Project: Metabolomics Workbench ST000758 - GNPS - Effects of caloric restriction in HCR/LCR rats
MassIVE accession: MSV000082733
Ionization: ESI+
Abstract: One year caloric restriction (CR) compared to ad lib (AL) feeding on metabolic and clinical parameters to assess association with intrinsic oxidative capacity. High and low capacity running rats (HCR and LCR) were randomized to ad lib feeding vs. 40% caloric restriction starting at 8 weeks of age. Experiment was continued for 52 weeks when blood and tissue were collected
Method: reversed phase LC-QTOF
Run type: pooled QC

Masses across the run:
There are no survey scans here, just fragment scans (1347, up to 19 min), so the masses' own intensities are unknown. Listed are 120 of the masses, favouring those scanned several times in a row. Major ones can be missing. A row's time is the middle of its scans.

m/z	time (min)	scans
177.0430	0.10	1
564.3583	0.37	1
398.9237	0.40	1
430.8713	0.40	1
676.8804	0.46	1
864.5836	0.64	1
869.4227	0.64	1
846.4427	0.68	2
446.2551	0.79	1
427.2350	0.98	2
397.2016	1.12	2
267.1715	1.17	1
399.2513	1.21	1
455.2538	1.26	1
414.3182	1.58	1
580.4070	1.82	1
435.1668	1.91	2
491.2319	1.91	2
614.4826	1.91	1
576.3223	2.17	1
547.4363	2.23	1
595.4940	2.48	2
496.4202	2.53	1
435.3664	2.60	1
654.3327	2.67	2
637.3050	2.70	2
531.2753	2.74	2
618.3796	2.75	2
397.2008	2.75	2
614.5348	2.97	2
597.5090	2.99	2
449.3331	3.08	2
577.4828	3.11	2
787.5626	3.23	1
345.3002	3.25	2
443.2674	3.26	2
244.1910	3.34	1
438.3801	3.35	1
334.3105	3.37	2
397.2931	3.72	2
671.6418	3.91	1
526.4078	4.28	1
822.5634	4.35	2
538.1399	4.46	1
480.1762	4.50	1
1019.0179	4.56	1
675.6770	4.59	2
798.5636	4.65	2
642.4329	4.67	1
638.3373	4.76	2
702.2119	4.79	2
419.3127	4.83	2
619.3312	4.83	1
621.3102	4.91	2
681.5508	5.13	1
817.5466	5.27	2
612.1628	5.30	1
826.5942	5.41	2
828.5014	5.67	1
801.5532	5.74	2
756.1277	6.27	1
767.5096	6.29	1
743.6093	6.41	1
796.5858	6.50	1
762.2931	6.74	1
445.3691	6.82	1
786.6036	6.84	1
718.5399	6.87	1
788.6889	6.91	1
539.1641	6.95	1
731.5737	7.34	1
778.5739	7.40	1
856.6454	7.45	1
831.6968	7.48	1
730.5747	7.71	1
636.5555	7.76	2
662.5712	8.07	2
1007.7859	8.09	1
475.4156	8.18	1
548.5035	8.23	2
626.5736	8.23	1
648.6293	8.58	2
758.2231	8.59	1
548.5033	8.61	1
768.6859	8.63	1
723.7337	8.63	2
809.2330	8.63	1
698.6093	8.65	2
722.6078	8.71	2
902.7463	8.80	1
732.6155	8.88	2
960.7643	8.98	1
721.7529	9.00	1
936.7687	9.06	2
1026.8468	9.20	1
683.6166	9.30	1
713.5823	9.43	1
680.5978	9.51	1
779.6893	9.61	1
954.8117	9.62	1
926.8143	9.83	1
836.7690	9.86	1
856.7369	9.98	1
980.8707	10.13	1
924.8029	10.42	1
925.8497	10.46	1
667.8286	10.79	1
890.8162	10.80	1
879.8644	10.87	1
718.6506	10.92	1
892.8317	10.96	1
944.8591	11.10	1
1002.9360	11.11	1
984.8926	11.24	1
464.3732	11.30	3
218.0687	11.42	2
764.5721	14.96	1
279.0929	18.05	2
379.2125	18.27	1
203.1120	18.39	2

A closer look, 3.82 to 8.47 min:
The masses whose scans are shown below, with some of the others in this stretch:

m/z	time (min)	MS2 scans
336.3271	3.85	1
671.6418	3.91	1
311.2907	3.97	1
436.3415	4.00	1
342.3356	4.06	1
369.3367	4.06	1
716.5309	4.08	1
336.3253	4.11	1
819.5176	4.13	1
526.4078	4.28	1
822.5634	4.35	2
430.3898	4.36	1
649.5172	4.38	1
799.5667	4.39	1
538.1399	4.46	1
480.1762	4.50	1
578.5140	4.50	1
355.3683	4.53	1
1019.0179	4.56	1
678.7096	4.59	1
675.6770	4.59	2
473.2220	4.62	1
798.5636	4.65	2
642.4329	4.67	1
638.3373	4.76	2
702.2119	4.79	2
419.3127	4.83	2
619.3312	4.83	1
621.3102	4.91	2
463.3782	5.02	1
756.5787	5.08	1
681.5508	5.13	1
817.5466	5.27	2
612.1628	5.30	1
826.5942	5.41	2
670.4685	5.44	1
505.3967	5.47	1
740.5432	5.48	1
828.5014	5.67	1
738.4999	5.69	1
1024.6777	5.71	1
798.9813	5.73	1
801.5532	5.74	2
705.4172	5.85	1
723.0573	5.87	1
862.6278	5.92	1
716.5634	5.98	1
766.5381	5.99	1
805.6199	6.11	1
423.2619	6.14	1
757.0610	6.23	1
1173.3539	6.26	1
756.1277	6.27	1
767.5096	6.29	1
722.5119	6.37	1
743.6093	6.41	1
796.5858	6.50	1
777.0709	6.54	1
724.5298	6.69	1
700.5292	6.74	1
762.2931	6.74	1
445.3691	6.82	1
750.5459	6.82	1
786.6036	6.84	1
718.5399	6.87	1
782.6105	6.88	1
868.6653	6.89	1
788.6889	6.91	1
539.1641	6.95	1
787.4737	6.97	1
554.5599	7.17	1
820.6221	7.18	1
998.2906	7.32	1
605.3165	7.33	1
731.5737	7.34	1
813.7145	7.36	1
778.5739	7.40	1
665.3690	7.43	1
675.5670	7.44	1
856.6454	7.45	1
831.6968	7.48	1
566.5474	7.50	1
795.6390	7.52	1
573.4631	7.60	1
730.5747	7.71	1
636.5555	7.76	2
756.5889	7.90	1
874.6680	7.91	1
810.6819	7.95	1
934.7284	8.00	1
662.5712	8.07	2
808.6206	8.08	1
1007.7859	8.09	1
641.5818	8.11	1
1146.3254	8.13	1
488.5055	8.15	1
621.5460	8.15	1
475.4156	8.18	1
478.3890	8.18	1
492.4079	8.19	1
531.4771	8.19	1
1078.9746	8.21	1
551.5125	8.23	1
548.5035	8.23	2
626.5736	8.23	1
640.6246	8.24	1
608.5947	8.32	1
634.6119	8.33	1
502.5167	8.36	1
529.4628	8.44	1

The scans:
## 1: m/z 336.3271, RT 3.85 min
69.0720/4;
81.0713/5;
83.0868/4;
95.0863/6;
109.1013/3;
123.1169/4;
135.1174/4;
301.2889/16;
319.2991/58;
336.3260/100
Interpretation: The ion is C22H42NO+. Confidence 0.99.
Peaks:
  m/z 95.0863 C7H11+
  m/z 109.1013 C8H13+
  m/z 123.1169 C9H15+
  m/z 135.1174 C10H15+
  m/z 301.2889 C22H37+ (loss of H2O + NH3)
  m/z 319.2991 C22H39O+ (loss of NH3)
  m/z 336.3260 precursor

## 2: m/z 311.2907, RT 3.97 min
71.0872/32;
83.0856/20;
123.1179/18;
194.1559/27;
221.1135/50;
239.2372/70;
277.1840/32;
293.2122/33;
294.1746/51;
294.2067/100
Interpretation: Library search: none. No confident formula. Fragments with one fitting formula: 83.0856 C6H11+.

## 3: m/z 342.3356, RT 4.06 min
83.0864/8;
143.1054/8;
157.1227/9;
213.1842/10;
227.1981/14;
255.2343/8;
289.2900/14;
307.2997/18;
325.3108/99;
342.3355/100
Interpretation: Ion formula probably C21H44NO2+. Confidence 0.70.
Peaks:
  m/z 83.0864 C6H11+
  m/z 157.1227 C9H17O2+ (loss of C12H27N)
  m/z 213.1842 C13H25O2+ (loss of C8H19N)
  m/z 289.2900 C21H37+ (loss of 2 H2O + NH3)
  m/z 307.2997 C21H39O+ (loss of H2O + NH3)
  m/z 325.3108 C21H41O2+ (loss of NH3)
  m/z 342.3355 precursor

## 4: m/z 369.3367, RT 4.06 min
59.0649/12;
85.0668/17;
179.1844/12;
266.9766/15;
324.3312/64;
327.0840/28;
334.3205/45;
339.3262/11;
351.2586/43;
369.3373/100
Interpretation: Ion formula probably C23H45O3+. This ion alone may not settle the call.

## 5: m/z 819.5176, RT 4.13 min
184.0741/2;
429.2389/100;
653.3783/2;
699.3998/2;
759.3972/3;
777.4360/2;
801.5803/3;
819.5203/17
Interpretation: Ion formula probably C44H77NaO10P+. This ion alone may not settle the call. Confidence 0.66.

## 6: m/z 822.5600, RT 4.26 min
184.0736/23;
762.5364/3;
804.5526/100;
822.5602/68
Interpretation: Probably PC 38:6;O, C46H80NO9P, as [M+H]+. Confidence 0.85.
Peaks:
  m/z 184.0736 C5H15NO4P+
  m/z 804.5526 C46H79NO8P+ (loss of H2O)
  m/z 822.5602 precursor

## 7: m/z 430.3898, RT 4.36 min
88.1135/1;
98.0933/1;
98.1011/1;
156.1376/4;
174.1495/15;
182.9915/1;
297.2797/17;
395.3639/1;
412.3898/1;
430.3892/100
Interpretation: C25H52NO4+; most likely C25H51NO4 as [M+H]+. No structure assigned. Confidence 0.97. Likely class: Fatty Acyls.
Structure candidates for C25H51NO4 [M+H]+, most likely first:
  CCCCCCCCCCCCCCCC(=O)OC(C)CN(CC(C)O)CC(C)O (in silico) (0.17)
  not listed (0.83)
Peaks:
  m/z 156.1376 C9H18NO+
  m/z 174.1495 C9H20NO2+
  m/z 297.2797 C19H37O2+ (loss of C6H15NO2)
  m/z 430.3892 precursor

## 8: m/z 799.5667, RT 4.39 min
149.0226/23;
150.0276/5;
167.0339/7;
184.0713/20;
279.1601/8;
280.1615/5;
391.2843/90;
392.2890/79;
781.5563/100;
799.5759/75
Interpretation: Ion formula probably C44H81NO9P+. The selected precursor is its M+1 isotope peak.

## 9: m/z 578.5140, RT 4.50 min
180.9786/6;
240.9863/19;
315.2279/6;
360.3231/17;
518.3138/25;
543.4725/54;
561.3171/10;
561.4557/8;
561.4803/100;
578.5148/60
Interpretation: Ion formula probably C36H68NO4+. This scan alone may not settle the call.

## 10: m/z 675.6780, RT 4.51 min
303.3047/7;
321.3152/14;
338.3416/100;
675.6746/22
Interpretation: The ion is C44H87N2O2+. Confidence 0.98. Likely class: Fatty Acyls.
Peaks:
  m/z 303.3047 C22H39+
  m/z 321.3152 C22H41O+
  m/z 338.3416 C22H44NO+
  m/z 675.6746 precursor

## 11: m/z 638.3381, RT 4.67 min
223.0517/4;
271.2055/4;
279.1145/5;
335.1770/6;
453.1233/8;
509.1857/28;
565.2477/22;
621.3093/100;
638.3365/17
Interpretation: Ion formula probably C33H54NO7P2+. Confidence 0.59.
Structure candidates for C33H50O7P2 [M+NH4]+, most likely first:
  CC(C)(C)c1ccc(OP2OCC3(CO2)COP(=O)(Oc2ccc(C(C)(C)C)cc2C(C)(C)C)OC3)c(C(C)(C)C)c1 (0.39)
  not listed (0.61)
Peaks:
  m/z 223.0517 C11H12O3P+
  m/z 279.1145 C15H20O3P+
  m/z 453.1233 C21H27O7P2+ (loss of C12H27N)
  m/z 509.1857 C25H35O7P2+ (loss of C8H19N)
  m/z 565.2477 C29H43O7P2+ (loss of C4H11N)
  m/z 621.3093 C33H51O7P2+ (loss of NH3)
  m/z 638.3365 precursor

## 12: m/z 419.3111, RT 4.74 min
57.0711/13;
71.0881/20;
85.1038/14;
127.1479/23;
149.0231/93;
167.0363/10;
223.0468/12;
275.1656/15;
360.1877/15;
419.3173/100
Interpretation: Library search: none. No confident formula. Fragments with one fitting formula: 127.1479 C9H19+.

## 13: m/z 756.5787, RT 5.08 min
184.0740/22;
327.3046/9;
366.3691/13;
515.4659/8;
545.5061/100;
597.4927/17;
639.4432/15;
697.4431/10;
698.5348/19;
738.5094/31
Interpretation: Ion formula probably C46H78NO7+. Confidence 0.87.
Peaks:
  m/z 327.3046 C24H39+
  m/z 515.4659 C31H63O5+
  m/z 545.5061 C40H65+
  m/z 698.5348 C43H72NO6+ (loss of C3H6O)

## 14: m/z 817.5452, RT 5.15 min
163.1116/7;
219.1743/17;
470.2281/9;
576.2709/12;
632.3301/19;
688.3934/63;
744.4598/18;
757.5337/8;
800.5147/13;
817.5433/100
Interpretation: Ion formula probably C48H73N4O7+. This scan alone may not settle the call. Confidence 0.62.
Peaks:
  m/z 163.1116 C11H15O+
  m/z 219.1743 C15H23O+
  m/z 470.2281 C25H32N3O6+
  m/z 576.2709 C32H38N3O7+
  m/z 632.3301 C36H46N3O7+ (loss of C12H27N)
  m/z 688.3934 C40H54N3O7+ (loss of C8H19N)
  m/z 744.4598 C44H62N3O7+ (loss of C4H11N)
  m/z 817.5433 precursor

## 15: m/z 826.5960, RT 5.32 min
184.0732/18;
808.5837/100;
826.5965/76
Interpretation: C46H85NO9P+; most likely C46H84NO9P as [M+H]+. No structure assigned. Confidence 0.84. Likely class: Glycerophospholipids.
Peaks:
  m/z 184.0732 C5H15NO4P+
  m/z 808.5837 C46H83NO8P+ (loss of H2O)
  m/z 826.5965 precursor

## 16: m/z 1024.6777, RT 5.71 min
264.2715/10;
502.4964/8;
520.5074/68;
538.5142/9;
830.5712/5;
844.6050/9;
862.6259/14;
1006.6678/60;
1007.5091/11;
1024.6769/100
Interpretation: The ion is C52H98NO18+.

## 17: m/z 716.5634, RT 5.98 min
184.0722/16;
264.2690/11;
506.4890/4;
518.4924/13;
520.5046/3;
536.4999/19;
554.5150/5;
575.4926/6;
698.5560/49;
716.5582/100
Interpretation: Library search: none. Formula candidates: C38H79NNaO9+ 0.23. Mass differences fit H2O to 698.5560, C6H12O6 to 536.4999.

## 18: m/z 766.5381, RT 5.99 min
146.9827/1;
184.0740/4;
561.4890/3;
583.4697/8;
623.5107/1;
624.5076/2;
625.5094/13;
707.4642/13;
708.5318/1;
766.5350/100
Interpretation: Ion formula probably C41H78NNaO8P+.
Peaks:
  m/z 146.9827 C2H5NaO4P+
  m/z 624.5076 C35H72NNaO4P+ (loss of C6H6O4)
  m/z 707.4642 C38H69NaO8P+ (loss of C3H9N)
  m/z 766.5350 precursor

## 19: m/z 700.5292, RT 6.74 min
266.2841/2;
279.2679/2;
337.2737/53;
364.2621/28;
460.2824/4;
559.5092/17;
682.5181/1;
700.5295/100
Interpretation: A weak lead: PE O-34:3, C39H74NO7P, [M+H]+. Confidence 0.58.
Peaks:
  m/z 337.2737 C21H37O3+
  m/z 460.2824 C23H43NO6P+
  m/z 559.5092 C37H67O3+ (loss of C2H8NO4P)
  m/z 700.5295 precursor

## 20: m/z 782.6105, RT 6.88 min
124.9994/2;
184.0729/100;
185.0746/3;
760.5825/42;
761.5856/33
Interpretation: Ion formula probably C45H85NO7P+. Confidence 0.90.
Peaks:
  m/z 184.0729 C5H15NO4P+

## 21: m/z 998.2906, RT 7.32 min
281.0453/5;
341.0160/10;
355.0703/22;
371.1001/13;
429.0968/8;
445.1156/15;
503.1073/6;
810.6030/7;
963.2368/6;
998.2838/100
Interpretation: Likely siloxane background ion. Confidence 0.95.

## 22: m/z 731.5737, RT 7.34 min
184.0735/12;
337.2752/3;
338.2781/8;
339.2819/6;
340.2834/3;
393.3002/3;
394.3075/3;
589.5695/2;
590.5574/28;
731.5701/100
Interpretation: Ion formula probably C40H80N2O7P+. Confidence 0.59.
Peaks:
  m/z 184.0735 C5H15NO4P+
  m/z 340.2834 C20H38NO3+
  m/z 393.3002 C24H41O4+
  m/z 394.3075 C20H45NO4P+
  m/z 731.5701 precursor

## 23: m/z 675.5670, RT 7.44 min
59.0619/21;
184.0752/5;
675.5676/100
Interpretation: Ion formula probably C41H75N2O5+. This ion alone may not settle the call.

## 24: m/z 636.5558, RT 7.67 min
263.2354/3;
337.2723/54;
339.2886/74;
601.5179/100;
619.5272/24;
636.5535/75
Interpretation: diacylglycerol; DG 18:1_18:2; C39H70O5; [M+NH4]+.
Peaks:
  m/z 337.2723 C21H37O3+
  m/z 339.2886 C21H39O3+
  m/z 601.5179 C39H69O4+ (loss of H2O + NH3)
  m/z 619.5272 C39H71O5+ (loss of NH3)
  m/z 636.5535 precursor

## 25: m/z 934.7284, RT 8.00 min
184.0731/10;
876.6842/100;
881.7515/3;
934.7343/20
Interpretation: C55H101NO8P+; most likely C55H100NO8P as [M+H]+. No structure assigned. Confidence 0.74.
Peaks:
  m/z 184.0731 C5H15NO4P+
  m/z 876.6842 C52H95NO7P+ (loss of C3H6O)
  m/z 934.7343 precursor

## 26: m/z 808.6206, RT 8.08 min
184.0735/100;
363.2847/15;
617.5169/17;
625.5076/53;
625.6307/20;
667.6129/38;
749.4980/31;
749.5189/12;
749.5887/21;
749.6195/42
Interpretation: Ion formula probably C47H87NO7P+. Confidence 0.52.
Peaks:
  m/z 184.0735 C5H15NO4P+
  m/z 625.6307 C44H81O+ (loss of C3H6NO6P)
  m/z 749.5887 C45H82O6P+ (loss of C2H5NO)
  m/z 749.6195 C46H86O5P+ (loss of CHNO2)

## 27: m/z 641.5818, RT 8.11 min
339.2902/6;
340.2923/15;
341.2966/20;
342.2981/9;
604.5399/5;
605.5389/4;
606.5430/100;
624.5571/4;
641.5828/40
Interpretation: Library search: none. Formula candidates: C38H77N2O5+ 0.73. If C38H77N2O5+: assigned ions: 624.5571 C38H74NO5+, 606.5430 C38H72NO4+, 341.2966 C23H37N2+, 339.2902 C21H39O3+. Mass differences fit H2O + NH3 to 606.5430.

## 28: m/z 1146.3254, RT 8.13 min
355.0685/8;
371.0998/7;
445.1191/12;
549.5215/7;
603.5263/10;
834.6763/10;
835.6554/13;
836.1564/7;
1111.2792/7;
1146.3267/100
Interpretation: Likely siloxane background ion. This scan alone may not settle the call. Confidence 0.93.

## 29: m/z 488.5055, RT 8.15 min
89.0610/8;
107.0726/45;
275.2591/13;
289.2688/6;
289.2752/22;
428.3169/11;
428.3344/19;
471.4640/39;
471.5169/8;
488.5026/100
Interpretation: The ion is C30H66NO3+. This scan alone may not settle the call.

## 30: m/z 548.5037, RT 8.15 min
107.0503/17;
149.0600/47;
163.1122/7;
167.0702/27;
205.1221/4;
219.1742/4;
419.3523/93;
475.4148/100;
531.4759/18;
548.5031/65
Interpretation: The ion is C35H66NO3+. Confidence 1.00. Likely class: Fatty Acyls.
Peaks:
  m/z 107.0503 C7H7O+
  m/z 149.0600 C9H9O2+
  m/z 163.1122 C11H15O+
  m/z 167.0702 C9H11O3+
  m/z 205.1221 C13H17O2+
  m/z 219.1742 C15H23O+
  m/z 419.3523 C27H47O3+ (loss of C8H19N)
  m/z 475.4148 C31H55O3+ (loss of C4H11N)
  m/z 531.4759 C35H63O3+ (loss of NH3)
  m/z 548.5031 precursor

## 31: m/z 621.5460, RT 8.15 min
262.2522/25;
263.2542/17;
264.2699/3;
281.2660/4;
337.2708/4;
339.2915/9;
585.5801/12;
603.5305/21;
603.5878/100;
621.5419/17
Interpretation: Ion formula probably C39H73O5+. Some main peaks are unassigned, so the spectrum may be mixed.

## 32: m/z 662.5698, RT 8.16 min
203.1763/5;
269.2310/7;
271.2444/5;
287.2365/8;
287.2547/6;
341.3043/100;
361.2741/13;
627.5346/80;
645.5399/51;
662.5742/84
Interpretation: DG 18:0_20:4, C41H72O5, [M+NH4]+; diacylglycerol by its class-specific fragments.
Peaks:
  m/z 287.2365 C20H31O+
  m/z 341.3043 C21H41O3+
  m/z 361.2741 C23H37O3+
  m/z 627.5346 C41H71O4+ (loss of H2O + NH3)
  m/z 662.5742 precursor

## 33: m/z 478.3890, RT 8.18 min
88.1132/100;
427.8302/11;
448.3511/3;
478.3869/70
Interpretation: Ion formula probably C29H52NO4+. This scan alone may not settle the call. Confidence 0.86.
Peaks:
  m/z 88.1132 C5H14N+
  m/z 478.3869 precursor

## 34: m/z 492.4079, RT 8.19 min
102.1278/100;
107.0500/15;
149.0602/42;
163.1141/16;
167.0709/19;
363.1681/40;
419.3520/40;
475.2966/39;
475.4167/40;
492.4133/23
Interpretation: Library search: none. No confident formula. Fragments with one fitting formula: 107.0500 C7H7O+, 102.1278 C6H16N+.

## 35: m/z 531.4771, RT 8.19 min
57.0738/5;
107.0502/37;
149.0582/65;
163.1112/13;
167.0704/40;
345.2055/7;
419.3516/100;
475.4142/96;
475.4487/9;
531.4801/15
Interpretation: Likely Irganox 1076, CCCCCCCCCCCCCCCCCCOC(=O)CCc1cc(C(C)(C)C)c(O)c(C(C)(C)C)c1 or a close isomer (C35H62O3, [M+H]+). Confidence 0.77. Likely class: Fatty Acyls.
Peaks:
  m/z 107.0502 C7H7O+
  m/z 163.1112 C11H15O+
  m/z 167.0704 C9H11O3+
  m/z 419.3516 C27H47O3+ (loss of C8H16)
  m/z 475.4142 C31H55O3+ (loss of C4H8)
  m/z 475.4487 C32H59O2+ (loss of C3H4O)
  m/z 531.4801 precursor

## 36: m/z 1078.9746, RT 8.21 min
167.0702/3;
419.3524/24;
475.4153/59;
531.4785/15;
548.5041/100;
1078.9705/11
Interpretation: Elutes with scan 35, and together they fit one molecule, C35H62O3, as [M+H]+ there and [2M+NH4]+ here. The ion is then C70H128NO6+.

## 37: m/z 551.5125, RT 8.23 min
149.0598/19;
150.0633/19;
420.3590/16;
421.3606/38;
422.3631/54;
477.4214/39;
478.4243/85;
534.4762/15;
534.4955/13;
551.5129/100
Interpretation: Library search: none. Formula candidates: C34H67N2O3+ 0.15.

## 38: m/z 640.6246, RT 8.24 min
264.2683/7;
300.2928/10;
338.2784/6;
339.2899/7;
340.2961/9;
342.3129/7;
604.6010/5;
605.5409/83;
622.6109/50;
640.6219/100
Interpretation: The ion is C40H82NO4+.

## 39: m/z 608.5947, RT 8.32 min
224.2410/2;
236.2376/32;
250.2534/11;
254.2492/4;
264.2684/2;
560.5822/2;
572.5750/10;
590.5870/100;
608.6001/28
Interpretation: A weak lead: Cer 39:1;O2, C39H77NO3, [M+H]+. Confidence 0.62.
Peaks:
  m/z 236.2376 C16H30N+
  m/z 250.2534 C17H32N+
  m/z 254.2492 C16H32NO+
  m/z 572.5750 C39H74NO+ (loss of 2 H2O)
  m/z 590.5870 C39H76NO2+ (loss of H2O)
  m/z 608.6001 precursor

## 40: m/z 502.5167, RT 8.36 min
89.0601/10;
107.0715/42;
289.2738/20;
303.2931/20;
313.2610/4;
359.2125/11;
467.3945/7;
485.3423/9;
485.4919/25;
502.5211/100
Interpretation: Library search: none. No confident formula. Mass differences fit NH3 to 485.4919. Fragments with one fitting formula: 89.0601 C4H9O2+. Often a marker: 89.0601 (polyethylene glycol unit); isomers are possible.

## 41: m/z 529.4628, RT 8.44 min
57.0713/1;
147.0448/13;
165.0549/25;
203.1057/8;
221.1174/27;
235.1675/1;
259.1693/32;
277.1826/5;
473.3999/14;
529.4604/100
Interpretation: [M+H]+ of C35H60O3; a weak lead is CCCCCCCCCCCCCCCCCCOC(=O)C=Cc1cc(C(C)(C)C)c(O)c(C(C)(C)C)c1 or something close to it. Confidence 0.69.
Peaks:
  m/z 147.0448 C9H7O2+
  m/z 165.0549 C9H9O3+
  m/z 203.1057 C13H15O2+
  m/z 221.1174 C13H17O3+
  m/z 259.1693 C17H23O2+
  m/z 473.3999 C31H53O3+ (loss of C4H8)
  m/z 529.4604 precursor

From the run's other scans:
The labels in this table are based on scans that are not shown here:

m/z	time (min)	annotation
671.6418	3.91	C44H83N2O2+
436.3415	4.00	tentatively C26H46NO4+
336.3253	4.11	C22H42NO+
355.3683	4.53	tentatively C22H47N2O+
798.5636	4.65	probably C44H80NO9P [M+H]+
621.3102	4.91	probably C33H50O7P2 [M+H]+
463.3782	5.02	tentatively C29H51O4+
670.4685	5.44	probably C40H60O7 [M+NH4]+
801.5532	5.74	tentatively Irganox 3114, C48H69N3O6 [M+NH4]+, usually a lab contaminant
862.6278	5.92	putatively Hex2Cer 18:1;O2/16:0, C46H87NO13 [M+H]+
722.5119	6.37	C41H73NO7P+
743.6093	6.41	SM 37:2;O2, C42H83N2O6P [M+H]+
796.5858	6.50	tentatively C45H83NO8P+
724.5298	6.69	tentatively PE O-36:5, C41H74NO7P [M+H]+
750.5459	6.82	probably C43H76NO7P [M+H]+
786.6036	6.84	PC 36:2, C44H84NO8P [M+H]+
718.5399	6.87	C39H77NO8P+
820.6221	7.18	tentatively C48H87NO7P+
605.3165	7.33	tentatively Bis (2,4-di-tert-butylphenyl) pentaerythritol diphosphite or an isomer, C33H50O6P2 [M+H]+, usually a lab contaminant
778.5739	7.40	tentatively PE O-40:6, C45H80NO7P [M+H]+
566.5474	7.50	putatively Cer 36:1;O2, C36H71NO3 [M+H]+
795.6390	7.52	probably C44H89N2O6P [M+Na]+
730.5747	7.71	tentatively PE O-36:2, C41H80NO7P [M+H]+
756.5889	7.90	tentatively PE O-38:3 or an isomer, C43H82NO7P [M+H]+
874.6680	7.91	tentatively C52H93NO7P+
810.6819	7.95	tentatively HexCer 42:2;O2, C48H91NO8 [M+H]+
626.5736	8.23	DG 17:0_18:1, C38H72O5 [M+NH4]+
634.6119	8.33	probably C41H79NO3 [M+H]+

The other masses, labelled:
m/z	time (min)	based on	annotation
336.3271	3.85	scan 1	C22H42NO+
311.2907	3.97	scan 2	unknown
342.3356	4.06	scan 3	tentatively C21H44NO2+
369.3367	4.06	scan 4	tentatively C23H45O3+
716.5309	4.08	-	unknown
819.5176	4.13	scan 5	tentatively C44H77NaO10P+
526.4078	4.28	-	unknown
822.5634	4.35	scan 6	likely PC 38:6;O, C46H80NO9P [M+H]+
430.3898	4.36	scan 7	probably C25H51NO4 [M+H]+
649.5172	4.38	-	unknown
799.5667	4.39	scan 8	perhaps an isotope peak of C44H81NO9P+
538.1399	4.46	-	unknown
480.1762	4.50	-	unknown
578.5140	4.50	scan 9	tentatively C36H68NO4+
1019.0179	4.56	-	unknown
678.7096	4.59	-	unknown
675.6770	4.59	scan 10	C44H87N2O2+
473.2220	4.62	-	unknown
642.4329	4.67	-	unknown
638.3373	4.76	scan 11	tentatively C33H54NO7P2+
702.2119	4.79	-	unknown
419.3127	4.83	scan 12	unknown
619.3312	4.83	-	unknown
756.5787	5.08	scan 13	tentatively C46H78NO7+
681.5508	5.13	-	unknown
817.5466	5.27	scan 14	tentatively C48H73N4O7+
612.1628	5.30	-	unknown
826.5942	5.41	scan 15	probably C46H84NO9P [M+H]+
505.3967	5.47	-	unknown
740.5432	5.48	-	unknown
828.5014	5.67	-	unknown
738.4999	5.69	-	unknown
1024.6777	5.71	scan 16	probably C52H98NO18+
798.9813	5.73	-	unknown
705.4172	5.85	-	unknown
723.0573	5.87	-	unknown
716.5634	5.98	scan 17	unknown
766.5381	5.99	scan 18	tentatively C41H78NNaO8P+
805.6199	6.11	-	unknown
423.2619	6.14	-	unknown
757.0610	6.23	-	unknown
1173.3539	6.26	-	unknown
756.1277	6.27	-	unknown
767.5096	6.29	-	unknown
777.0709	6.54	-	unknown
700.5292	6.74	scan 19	tentatively PE O-34:3, C39H74NO7P [M+H]+
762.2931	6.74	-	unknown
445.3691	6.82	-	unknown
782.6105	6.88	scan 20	tentatively C45H85NO7P+
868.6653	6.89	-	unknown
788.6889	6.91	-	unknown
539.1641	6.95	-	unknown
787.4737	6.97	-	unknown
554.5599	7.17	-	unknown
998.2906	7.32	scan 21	probably a siloxane background ion
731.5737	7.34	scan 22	tentatively C40H80N2O7P+
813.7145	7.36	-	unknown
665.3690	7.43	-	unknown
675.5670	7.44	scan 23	tentatively C41H75N2O5+
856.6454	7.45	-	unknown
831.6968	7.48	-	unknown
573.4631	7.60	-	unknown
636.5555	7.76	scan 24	DG 18:1_18:2, C39H70O5 [M+NH4]+
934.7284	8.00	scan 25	probably C55H100NO8P [M+H]+
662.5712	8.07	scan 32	DG 18:0_20:4, C41H72O5 [M+NH4]+
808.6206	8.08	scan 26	tentatively C47H87NO7P+
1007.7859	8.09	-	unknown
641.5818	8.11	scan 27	unknown
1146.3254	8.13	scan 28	probably a siloxane background ion
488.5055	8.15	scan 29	probably C30H66NO3+
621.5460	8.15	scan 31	tentatively C39H73O5+ (the spectrum may be mixed)
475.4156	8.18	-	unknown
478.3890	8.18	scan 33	tentatively C29H52NO4+
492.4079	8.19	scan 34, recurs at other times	unknown (perhaps background, or a peak's tail)
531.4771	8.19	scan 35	likely Irganox 1076 or an isomer, C35H62O3 [M+H]+, usually a lab contaminant
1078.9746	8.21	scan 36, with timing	probably [2M+NH4]+ of the molecule that gives 531.4771 (likely Irganox 1076 or an isomer), usually a lab contaminant
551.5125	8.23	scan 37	unknown
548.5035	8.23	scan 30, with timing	probably [M+NH4]+ of the molecule that gives 531.4771 (likely Irganox 1076 or an isomer), usually a lab contaminant
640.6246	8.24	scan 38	probably C40H82NO4+
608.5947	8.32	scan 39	tentatively Cer 39:1;O2, C39H77NO3 [M+H]+
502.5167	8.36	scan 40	unknown
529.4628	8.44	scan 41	tentatively CCCCCCCCCCCCCCCCCCOC(=O)C=Cc1cc(C(C)(C)C)c(O)c(C(C)(C)C)c1 or an isomer, C35H60O3 [M+H]+, usually a lab contaminant

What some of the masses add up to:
- At 8.19 min, 3 masses probably come from one molecule, likely Irganox 1076 or an isomer (C35H62O3), usually a lab contaminant: 531.4771 [M+H]+, 548.5035 [M+NH4]+ and 1078.9746 [2M+NH4]+.